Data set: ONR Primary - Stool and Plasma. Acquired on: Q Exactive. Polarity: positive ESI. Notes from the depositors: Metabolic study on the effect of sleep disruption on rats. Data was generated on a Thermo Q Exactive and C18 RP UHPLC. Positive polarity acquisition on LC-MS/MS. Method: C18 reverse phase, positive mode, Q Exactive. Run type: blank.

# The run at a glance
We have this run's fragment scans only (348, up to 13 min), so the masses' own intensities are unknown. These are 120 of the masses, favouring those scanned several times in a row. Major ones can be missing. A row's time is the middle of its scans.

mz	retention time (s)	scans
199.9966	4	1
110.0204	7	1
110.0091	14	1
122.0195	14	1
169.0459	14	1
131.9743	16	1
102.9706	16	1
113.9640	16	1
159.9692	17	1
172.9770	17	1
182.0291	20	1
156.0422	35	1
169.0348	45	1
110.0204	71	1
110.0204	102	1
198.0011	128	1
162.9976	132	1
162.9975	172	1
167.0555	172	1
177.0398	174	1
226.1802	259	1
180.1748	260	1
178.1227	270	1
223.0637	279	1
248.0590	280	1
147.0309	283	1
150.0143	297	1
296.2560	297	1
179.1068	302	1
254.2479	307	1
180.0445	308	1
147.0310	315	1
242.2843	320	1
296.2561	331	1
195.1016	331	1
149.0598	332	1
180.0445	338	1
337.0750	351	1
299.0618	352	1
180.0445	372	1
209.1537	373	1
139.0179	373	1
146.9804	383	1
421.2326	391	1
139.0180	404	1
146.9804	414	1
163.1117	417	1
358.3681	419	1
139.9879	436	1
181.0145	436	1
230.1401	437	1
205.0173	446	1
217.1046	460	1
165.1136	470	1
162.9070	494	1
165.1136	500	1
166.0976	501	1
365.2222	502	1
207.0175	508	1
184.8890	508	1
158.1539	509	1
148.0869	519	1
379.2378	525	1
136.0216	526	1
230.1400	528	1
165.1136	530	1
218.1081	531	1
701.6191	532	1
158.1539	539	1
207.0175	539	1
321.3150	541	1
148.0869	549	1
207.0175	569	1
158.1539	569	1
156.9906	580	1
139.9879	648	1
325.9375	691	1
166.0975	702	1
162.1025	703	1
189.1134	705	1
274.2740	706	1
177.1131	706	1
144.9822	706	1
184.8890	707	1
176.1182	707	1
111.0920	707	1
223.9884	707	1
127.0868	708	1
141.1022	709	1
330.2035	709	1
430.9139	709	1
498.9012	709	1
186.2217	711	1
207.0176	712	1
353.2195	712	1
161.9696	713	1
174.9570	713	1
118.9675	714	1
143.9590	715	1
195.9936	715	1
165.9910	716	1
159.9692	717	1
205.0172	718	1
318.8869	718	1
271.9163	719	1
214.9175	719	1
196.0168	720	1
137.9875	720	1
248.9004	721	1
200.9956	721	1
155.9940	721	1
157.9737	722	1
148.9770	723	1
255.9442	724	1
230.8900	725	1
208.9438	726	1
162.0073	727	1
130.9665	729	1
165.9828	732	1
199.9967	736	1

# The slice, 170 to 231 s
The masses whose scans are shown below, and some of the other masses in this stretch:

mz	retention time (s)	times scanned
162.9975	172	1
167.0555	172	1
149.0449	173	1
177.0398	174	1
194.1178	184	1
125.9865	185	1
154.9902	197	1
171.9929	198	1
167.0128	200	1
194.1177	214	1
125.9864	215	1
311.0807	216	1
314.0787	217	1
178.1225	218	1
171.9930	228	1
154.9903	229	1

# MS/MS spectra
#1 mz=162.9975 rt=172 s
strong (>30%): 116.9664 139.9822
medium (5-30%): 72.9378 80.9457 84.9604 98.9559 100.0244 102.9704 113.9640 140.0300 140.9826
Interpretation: Likely inorganic or metal-containing ion.

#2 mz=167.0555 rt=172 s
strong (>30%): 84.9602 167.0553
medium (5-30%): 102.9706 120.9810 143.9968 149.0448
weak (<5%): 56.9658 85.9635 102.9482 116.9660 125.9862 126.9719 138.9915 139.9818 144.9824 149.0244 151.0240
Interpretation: C6H7N4O2+; most likely C6H6N4O2 as [M+H]+. No structure assigned. Some main peaks are unassigned, so the spectrum may be mixed.

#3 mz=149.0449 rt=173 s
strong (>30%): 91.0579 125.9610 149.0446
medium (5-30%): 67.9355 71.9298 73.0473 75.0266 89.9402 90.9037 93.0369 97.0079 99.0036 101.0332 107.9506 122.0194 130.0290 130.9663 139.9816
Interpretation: Tentative composition C6H5N4O+. This ion alone may not settle the call.

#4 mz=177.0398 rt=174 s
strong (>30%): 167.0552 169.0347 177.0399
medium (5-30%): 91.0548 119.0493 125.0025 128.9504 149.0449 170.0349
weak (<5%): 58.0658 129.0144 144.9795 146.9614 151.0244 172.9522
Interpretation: Likely siloxane background ion.

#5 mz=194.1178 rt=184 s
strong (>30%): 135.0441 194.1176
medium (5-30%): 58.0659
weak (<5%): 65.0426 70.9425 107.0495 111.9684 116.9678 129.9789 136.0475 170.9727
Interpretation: Tentatively (4-carboxyphenyl)methyl-trimethylazanium, C[N+](C)(C)Cc1ccc(C(=O)O)cc1 (C11H16NO2, [M]+).
Chance of each structure for C11H16NO2 [M]+:
  (4-carboxyphenyl)methyl-trimethylazanium, C[N+](C)(C)Cc1ccc(C(=O)O)cc1 (0.58)
  (3-carboxyphenyl)methyl-trimethylazanium, C[N+](C)(C)Cc1cccc(C(=O)O)c1 (0.06)
  something else (0.36)
Peak assignments:
  58.0659 = C3H8N+ (C8H8O2 lost)
  107.0495 = C7H7O+ (C4H9NO lost)
  135.0441 = C8H7O2+ (C3H9N lost)
  194.1176 = C11H16NO2+ (precursor)

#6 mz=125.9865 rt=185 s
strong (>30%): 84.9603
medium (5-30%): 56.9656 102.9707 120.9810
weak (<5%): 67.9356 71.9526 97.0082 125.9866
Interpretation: Probably not a sample metabolite as such: calcium adduct ion, CaC3H4NO2+.

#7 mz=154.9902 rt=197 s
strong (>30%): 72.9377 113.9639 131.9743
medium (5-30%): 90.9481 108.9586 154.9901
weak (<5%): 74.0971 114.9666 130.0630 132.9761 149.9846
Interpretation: Likely inorganic or metal-containing ion.

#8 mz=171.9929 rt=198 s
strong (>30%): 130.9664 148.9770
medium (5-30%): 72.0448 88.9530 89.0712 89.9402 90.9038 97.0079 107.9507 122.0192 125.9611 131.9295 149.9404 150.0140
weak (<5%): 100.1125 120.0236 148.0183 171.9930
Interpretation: Likely inorganic or metal-containing ion.

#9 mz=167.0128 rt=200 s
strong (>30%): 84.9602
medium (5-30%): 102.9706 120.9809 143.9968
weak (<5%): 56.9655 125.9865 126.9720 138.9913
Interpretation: Likely inorganic or metal-containing ion.

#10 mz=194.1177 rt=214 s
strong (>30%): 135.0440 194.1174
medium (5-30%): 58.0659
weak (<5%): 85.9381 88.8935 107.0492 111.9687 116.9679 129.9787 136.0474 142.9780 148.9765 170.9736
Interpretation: Tentatively (4-carboxyphenyl)methyl-trimethylazanium, C[N+](C)(C)Cc1ccc(C(=O)O)cc1 (C11H16NO2, [M]+).
Chance of each structure for C11H16NO2 [M]+:
  (4-carboxyphenyl)methyl-trimethylazanium, C[N+](C)(C)Cc1ccc(C(=O)O)cc1 (0.58)
  (3-carboxyphenyl)methyl-trimethylazanium, C[N+](C)(C)Cc1cccc(C(=O)O)c1 (0.06)
  something else (0.36)
Peak assignments:
  58.0659 = C3H8N+ (C8H8O2 lost)
  107.0492 = C7H7O+ (C4H9NO lost)
  135.0440 = C8H7O2+ (C3H9N lost)
  194.1174 = C11H16NO2+ (precursor)

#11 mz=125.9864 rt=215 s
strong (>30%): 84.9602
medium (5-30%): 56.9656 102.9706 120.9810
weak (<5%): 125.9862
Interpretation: Probably not a sample metabolite as such: calcium adduct ion, CaC3H4NO2+.

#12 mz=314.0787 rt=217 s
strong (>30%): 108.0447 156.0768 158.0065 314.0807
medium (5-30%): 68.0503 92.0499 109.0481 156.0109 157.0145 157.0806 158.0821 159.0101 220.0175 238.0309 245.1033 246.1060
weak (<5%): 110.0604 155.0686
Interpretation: No formula scored well. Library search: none.

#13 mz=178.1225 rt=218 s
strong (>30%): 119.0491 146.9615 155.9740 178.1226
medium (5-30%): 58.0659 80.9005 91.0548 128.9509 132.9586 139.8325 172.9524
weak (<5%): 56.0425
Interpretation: The ion is C11H16NO+.

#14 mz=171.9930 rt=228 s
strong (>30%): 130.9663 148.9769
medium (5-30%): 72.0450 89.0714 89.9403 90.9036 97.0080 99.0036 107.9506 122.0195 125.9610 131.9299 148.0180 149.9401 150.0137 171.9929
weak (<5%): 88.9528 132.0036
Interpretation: Likely inorganic or metal-containing ion.

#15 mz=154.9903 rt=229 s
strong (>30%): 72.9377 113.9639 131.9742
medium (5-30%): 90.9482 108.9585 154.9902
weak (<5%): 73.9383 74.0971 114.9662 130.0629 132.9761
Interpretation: Likely inorganic or metal-containing ion.

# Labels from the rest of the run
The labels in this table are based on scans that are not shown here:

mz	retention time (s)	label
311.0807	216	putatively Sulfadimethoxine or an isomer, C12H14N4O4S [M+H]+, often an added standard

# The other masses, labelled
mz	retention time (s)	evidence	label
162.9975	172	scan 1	probably an inorganic or metal-containing ion
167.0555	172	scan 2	probably C6H6N4O2 [M+H]+ (the spectrum may be mixed)
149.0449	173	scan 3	tentatively C6H5N4O+
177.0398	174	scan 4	probably a siloxane background ion
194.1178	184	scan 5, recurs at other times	tentatively (4-carboxyphenyl)methyl-trimethylazanium, C11H16NO2 [M]+, usually a lab contaminant (perhaps background, or a peak's tail)
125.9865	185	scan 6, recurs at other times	probably a calcium adduct ion (perhaps background, or a peak's tail)
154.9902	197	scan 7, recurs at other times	probably an inorganic or metal-containing ion (perhaps background, or a peak's tail)
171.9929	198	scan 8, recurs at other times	probably an inorganic or metal-containing ion (perhaps background, or a peak's tail)
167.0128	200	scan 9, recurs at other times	probably an inorganic or metal-containing ion (perhaps background, or a peak's tail)
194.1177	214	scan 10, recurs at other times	tentatively (4-carboxyphenyl)methyl-trimethylazanium, C11H16NO2 [M]+, usually a lab contaminant (perhaps background, or a peak's tail)
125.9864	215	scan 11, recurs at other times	probably a calcium adduct ion (perhaps background, or a peak's tail)
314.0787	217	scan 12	unknown
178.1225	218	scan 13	probably C11H16NO+
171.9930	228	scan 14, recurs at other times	probably an inorganic or metal-containing ion (perhaps background, or a peak's tail)
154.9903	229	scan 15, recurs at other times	probably an inorganic or metal-containing ion (perhaps background, or a peak's tail)